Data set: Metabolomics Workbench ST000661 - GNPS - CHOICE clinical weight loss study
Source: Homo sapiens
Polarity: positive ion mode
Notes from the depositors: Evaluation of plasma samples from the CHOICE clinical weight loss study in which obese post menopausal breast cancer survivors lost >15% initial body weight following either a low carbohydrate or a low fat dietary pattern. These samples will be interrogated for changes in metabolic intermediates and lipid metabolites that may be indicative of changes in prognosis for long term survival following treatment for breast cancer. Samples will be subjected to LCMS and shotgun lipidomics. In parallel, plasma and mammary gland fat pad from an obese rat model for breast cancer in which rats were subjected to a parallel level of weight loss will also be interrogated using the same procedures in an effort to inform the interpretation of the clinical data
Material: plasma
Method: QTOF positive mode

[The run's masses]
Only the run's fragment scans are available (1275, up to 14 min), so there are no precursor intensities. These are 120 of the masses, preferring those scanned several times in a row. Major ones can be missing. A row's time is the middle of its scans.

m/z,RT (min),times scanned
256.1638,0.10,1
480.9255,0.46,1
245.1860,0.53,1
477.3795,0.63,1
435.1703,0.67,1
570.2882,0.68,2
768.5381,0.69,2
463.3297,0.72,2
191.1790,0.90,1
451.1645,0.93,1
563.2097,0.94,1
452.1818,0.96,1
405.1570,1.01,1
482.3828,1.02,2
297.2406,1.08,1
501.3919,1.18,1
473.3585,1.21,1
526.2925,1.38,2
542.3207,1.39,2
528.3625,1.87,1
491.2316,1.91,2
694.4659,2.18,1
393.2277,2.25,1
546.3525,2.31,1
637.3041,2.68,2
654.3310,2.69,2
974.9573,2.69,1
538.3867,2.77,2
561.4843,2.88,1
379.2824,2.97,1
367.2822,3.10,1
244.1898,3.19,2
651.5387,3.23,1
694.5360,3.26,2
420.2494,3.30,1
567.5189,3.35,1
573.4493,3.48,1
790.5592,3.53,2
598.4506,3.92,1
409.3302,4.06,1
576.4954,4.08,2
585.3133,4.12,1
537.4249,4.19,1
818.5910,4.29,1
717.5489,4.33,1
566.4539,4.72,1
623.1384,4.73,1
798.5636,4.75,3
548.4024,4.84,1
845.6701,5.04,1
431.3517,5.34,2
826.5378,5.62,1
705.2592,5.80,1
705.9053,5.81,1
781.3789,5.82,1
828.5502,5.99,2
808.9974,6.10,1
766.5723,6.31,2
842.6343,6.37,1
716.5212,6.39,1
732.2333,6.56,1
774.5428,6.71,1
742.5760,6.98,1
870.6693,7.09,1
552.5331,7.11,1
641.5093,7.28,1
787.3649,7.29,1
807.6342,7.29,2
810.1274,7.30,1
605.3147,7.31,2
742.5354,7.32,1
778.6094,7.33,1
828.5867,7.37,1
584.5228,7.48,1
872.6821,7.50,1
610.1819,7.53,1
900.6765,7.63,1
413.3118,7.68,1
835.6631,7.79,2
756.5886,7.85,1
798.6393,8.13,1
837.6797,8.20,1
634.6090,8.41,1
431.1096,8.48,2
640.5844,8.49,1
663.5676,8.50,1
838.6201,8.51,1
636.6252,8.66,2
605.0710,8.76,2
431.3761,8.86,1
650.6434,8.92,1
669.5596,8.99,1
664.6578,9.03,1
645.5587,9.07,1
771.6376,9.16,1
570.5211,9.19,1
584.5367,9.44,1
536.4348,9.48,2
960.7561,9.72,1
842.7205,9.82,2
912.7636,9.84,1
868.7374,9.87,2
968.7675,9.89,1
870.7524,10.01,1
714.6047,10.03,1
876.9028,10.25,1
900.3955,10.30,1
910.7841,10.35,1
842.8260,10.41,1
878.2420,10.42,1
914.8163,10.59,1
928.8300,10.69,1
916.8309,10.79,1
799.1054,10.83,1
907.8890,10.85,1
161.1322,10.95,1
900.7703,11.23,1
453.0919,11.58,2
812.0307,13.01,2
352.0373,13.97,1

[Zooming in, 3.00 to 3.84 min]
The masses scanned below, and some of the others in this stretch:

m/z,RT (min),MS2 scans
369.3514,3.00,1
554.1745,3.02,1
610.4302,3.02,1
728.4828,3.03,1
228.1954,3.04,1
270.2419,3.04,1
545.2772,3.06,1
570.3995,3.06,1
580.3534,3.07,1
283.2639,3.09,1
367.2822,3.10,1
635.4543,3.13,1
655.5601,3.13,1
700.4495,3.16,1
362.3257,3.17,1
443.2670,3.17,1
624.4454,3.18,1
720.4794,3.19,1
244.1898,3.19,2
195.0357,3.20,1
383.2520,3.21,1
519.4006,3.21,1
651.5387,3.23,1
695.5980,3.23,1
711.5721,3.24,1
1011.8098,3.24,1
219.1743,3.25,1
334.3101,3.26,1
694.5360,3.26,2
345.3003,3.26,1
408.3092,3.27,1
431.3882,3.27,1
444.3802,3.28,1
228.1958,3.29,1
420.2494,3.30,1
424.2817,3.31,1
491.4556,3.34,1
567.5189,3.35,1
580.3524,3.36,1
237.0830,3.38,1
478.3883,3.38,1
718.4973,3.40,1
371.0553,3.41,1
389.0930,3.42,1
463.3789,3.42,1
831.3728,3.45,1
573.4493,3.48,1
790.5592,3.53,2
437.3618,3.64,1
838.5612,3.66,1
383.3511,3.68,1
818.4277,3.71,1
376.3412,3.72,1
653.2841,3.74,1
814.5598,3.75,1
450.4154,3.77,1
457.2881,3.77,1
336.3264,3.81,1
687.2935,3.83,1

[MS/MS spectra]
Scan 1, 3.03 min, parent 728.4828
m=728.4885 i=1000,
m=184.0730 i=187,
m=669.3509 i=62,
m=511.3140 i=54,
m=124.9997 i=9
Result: Ion C39H71NO9P+, likely [M+H]+ of C39H70NO9P; structure open.
Peak assignments:
124.9997: C2H6O4P+
184.0730: C5H15NO4P+
728.4885: C39H71NO9P+ (precursor)

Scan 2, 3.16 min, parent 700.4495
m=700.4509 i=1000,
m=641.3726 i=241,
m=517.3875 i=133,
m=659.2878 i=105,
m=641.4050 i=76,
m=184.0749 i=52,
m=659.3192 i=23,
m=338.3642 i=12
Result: Ion formula probably C35H68NNaO9P+.

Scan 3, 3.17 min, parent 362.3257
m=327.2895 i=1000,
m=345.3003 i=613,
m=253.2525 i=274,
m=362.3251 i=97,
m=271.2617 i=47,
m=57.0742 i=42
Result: Probably MG 17:0, C20H40O4, as [M+NH4]+.
Peak assignments:
253.2525: C17H33O+
327.2895: C20H39O3+ (loss of H2O + NH3)
345.3003: C20H41O4+ (loss of NH3)
362.3251: C20H44NO4+ (precursor)

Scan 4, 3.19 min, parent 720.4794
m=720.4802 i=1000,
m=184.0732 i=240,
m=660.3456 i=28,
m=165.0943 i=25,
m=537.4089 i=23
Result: Ion C37H71NO10P+, likely [M+H]+ of C37H70NO10P; structure open. Class: Glycerophospholipids.
Peak assignments:
184.0732: C5H15NO4P+
537.4089: C32H58O4P+ (loss of C5H13NO6)
720.4802: C37H71NO10P+ (precursor)

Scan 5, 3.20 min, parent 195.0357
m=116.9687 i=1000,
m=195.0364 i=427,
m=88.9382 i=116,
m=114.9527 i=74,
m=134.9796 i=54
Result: Likely inorganic or metal-containing ion.

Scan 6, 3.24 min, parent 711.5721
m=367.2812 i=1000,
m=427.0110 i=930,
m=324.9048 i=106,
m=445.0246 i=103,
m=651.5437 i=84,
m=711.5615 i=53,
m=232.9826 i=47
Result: Comes out with scan 3, and together they fit one molecule, C20H40O4, as [M+NH4]+ there and [2M+Na]+ here. The ion is then C40H80NaO8+.

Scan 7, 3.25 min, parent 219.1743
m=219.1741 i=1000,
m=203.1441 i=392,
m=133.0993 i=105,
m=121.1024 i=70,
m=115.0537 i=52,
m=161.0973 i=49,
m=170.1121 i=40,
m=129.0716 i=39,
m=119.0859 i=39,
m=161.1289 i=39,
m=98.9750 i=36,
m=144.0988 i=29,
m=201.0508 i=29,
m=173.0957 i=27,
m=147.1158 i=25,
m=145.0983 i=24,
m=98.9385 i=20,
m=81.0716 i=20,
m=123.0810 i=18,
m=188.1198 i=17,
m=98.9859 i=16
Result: Ion formula C15H23O+; adduct and structure open. This scan alone may not settle the call.
Peak assignments:
115.0537: C9H7+
119.0859: C9H11+ (loss of C6H12O)
123.0810: C8H11O+ (loss of C7H12)
203.1441: C14H19O+ (loss of CH4)
219.1741: C15H23O+ (precursor)

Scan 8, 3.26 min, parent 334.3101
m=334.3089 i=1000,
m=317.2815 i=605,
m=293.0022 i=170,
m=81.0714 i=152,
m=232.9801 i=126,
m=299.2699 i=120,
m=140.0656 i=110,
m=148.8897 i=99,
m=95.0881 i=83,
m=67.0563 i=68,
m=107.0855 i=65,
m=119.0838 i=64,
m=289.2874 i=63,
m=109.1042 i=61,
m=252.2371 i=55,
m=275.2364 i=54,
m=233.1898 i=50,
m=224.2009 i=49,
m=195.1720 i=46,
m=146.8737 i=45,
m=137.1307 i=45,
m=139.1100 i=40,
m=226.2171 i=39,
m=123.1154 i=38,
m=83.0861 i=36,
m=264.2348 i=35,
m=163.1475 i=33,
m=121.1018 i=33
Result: Small ions: 163.1475 C12H19+, 121.1018 C9H13+, 107.0855 C8H11+, 83.0861 C6H11+.

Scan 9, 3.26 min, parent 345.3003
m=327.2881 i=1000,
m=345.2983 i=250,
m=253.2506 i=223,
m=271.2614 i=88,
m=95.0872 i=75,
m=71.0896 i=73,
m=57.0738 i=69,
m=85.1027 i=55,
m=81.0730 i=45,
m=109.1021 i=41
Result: Tentatively the lipid MG 17:0 (C20H40O4, [M+H]+). This scan alone may not settle the call.
Peak assignments:
109.1021: C8H13+
327.2881: C20H39O3+ (loss of H2O)
345.2983: C20H41O4+ (precursor)

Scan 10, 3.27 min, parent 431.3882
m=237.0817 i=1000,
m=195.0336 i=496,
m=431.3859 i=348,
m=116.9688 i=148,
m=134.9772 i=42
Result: Ion formula probably C29H51O2+. Some main peaks are unassigned, so the spectrum may be mixed.

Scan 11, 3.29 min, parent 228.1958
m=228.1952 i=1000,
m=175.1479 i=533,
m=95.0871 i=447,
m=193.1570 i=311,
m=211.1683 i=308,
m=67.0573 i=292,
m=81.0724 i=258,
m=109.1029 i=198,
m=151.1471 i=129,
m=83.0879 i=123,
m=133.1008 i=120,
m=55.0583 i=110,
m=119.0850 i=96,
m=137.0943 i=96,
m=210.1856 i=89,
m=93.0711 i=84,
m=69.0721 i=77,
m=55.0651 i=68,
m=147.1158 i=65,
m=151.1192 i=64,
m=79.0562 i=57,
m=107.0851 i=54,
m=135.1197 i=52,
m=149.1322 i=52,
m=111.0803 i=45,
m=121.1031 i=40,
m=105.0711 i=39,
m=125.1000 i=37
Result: Ion formula C13H26NO2+; adduct and structure open. This scan alone may not settle the call.

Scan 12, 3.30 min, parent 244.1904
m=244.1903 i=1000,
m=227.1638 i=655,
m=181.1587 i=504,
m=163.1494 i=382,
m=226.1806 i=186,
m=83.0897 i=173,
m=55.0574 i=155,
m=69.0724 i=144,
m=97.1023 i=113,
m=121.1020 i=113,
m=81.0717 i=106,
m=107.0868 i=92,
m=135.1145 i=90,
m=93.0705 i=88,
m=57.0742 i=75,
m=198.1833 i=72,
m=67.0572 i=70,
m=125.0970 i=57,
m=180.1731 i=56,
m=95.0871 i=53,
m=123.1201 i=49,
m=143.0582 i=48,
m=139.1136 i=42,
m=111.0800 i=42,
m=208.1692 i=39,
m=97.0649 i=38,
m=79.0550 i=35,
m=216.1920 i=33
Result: Ion formula C13H26NO3+; adduct and structure open. Another ion of the same compound would help confirm this.
Peak assignments:
79.0550: C6H7+
93.0705: C7H9+
97.0649: C6H9O+ (loss of C7H17NO2)
111.0800: C7H11O+ (loss of C6H15NO2)
121.1020: C9H13+
125.0970: C8H13O+ (loss of C5H13NO2)
181.1587: C12H21O+ (loss of CH5NO2)
208.1692: C13H22NO+ (loss of 2 H2O)
226.1806: C13H24NO2+ (loss of H2O)
227.1638: C13H23O3+ (loss of NH3)
244.1903: C13H26NO3+ (precursor)

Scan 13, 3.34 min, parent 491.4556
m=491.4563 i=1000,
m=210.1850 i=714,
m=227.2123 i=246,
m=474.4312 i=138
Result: Ion C31H59N2O2+, likely [M+H]+ of C31H58N2O2; structure open.
Peak assignments:
210.1850: C13H24NO+
227.2123: C13H27N2O+
474.4312: C31H56NO2+ (loss of NH3)
491.4563: C31H59N2O2+ (precursor)

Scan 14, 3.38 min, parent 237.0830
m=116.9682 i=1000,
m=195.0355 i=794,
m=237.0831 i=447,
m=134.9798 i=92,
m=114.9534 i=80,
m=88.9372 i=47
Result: Likely inorganic or metal-containing ion.

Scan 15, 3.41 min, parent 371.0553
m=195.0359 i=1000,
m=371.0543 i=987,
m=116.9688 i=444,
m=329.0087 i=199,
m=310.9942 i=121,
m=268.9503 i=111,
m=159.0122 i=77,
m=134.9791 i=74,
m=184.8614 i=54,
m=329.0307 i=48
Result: Likely metal adduct ion.

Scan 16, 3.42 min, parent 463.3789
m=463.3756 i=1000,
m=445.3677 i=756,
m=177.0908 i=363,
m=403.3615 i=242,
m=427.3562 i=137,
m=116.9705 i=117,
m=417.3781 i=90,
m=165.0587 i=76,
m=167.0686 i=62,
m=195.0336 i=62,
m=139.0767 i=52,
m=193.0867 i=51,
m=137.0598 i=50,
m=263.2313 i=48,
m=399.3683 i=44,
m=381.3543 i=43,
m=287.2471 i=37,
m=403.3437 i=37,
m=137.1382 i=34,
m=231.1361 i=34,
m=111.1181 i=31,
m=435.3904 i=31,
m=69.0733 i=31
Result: Ion formula probably C29H51O4+. Another ion of the same compound would help confirm this.
Peak assignments:
137.0598: C8H9O2+
177.0908: C11H13O2+
193.0867: C11H13O3+
427.3562: C29H47O2+ (loss of 2 H2O)
445.3677: C29H49O3+ (loss of H2O)
463.3756: C29H51O4+ (precursor)

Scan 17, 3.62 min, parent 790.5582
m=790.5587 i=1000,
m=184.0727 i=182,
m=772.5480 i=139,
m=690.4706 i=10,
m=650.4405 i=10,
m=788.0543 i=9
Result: Ion formula probably C42H81NO10P+.
Peak assignments:
184.0727: C5H15NO4P+
650.4405: C33H65NO9P+ (loss of C9H16O)
690.4706: C36H69NO9P+ (loss of C6H12O)
772.5480: C42H79NO9P+ (loss of H2O)
790.5587: C42H81NO10P+ (precursor)

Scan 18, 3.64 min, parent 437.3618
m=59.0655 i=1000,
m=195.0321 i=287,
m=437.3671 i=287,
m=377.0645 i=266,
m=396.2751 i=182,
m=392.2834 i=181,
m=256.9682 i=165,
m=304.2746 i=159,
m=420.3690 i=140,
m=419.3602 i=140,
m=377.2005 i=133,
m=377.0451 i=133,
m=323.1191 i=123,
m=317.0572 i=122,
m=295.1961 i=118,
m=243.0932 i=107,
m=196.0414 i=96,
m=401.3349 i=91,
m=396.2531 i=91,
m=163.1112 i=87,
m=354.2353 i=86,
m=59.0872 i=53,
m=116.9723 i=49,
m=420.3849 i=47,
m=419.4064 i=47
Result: Ion formula C27H49O4+; adduct and structure open. This scan alone may not settle the call.

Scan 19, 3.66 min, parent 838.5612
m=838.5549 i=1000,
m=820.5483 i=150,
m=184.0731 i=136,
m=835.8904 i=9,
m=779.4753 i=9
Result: Ion C46H81NO10P+, likely [M+H]+ of C46H80NO10P; structure open. Class: Glycerophospholipids.
Peak assignments:
184.0731: C5H15NO4P+
820.5483: C46H79NO9P+ (loss of H2O)
838.5549: C46H81NO10P+ (precursor)

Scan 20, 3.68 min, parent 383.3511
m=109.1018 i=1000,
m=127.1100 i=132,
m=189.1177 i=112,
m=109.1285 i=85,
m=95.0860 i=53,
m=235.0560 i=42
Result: Ion C24H47O3+, likely [M+H]+ of C24H46O3; structure open. Class: Fatty Acyls.
Peak assignments:
95.0860: C7H11+
109.1018: C8H13+

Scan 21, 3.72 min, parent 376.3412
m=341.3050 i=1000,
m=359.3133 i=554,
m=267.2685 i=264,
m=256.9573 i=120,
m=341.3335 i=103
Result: Ion formula C21H46NO4+; adduct and structure open. Another ion of the same compound would help confirm this.
Peak assignments:
267.2685: C18H35O+
341.3050: C21H41O3+ (loss of H2O + NH3)

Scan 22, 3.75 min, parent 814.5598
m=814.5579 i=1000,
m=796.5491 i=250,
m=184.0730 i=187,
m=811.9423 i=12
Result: Ion formula probably C44H81NO10P+. Class: Glycerophospholipids.
Peak assignments:
184.0730: C5H15NO4P+
796.5491: C44H79NO9P+ (loss of H2O)
814.5579: C44H81NO10P+ (precursor)

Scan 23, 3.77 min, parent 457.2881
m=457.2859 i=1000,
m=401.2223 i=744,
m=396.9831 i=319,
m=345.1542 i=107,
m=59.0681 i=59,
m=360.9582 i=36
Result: Ion formula probably C28H42O3P+. This scan alone may not settle the call.
Peak assignments:
401.2223: C24H34O3P+ (loss of C4H8)
457.2859: C28H42O3P+ (precursor)
Possible structures for C28H41O3P [M+H]+ (probability):
CC(C)(C)c1cc(C(C)(C)C)c2op(O)oc3c(C(C)(C)C)cc(C(C)(C)C)cc3c2c1 15%
none of these 85%

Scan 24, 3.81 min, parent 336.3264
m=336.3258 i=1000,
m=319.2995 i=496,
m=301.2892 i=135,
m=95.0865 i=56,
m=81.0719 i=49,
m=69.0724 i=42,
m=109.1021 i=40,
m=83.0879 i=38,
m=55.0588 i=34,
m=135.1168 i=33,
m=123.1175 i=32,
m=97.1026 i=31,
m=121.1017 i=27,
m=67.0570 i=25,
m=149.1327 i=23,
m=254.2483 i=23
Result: Ion formula C22H42NO+; adduct and structure open.
Peak assignments:
95.0865: C7H11+
109.1021: C8H13+
121.1017: C9H13+
123.1175: C9H15+
135.1168: C10H15+
149.1327: C11H17+ (loss of C11H25NO)
254.2483: C16H32NO+ (loss of C6H10)
301.2892: C22H37+ (loss of H2O + NH3)
319.2995: C22H39O+ (loss of NH3)
336.3258: C22H42NO+ (precursor)

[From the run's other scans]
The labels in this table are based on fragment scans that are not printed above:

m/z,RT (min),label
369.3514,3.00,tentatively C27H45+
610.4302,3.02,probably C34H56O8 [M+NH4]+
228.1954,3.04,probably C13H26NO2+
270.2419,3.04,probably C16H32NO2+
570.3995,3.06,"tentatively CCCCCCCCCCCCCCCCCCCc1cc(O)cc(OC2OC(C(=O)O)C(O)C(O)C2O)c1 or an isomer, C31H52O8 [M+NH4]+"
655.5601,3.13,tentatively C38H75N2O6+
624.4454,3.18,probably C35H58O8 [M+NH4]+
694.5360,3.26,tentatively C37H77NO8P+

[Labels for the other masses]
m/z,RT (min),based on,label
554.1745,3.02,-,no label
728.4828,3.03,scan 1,probably C39H70NO9P [M+H]+
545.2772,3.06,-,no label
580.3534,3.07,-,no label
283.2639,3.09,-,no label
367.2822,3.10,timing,probably [M+Na]+ of the molecule that gives 362.3257 (likely MG 17:0)
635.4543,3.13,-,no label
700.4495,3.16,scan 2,tentatively C35H68NNaO9P+
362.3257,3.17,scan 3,"likely MG 17:0, C20H40O4 [M+NH4]+"
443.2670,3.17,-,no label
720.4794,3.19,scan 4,probably C37H70NO10P [M+H]+
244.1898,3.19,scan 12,probably C13H26NO3+
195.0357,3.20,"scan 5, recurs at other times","probably an inorganic or metal-containing ion (perhaps background, or a peak's tail)"
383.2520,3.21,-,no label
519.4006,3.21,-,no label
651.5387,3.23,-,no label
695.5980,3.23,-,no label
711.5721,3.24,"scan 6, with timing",probably [2M+Na]+ of the molecule that gives 362.3257 (likely MG 17:0)
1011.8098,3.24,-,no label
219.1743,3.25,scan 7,probably C15H23O+
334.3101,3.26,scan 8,no label
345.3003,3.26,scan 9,"tentatively MG 17:0, C20H40O4 [M+H]+"
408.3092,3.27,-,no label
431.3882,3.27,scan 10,tentatively C29H51O2+ (the spectrum may be mixed)
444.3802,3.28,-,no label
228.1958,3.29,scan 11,probably C13H26NO2+
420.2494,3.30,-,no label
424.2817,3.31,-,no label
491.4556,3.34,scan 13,probably C31H58N2O2 [M+H]+
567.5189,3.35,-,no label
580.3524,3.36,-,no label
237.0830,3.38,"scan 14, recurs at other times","probably an inorganic or metal-containing ion (perhaps background, or a peak's tail)"
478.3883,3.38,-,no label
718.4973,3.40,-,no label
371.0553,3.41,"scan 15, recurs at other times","probably a metal adduct ion (perhaps background, or a peak's tail)"
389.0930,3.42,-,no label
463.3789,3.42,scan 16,tentatively C29H51O4+
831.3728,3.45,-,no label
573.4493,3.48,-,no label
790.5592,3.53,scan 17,tentatively C42H81NO10P+
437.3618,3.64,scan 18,probably C27H49O4+
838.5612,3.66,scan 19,probably C46H80NO10P [M+H]+
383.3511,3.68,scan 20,probably C24H46O3 [M+H]+
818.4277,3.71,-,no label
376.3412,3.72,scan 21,probably C21H46NO4+
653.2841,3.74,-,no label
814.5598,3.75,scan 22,tentatively C44H81NO10P+
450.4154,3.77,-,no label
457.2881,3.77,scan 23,tentatively C28H42O3P+
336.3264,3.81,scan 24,C22H42NO+
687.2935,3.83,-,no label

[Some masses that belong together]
- At 3.17 min, 3 masses probably come from one molecule, likely MG 17:0 (C20H40O4): 362.3257 [M+NH4]+, 367.2822 [M+Na]+ and 711.5721 [2M+Na]+.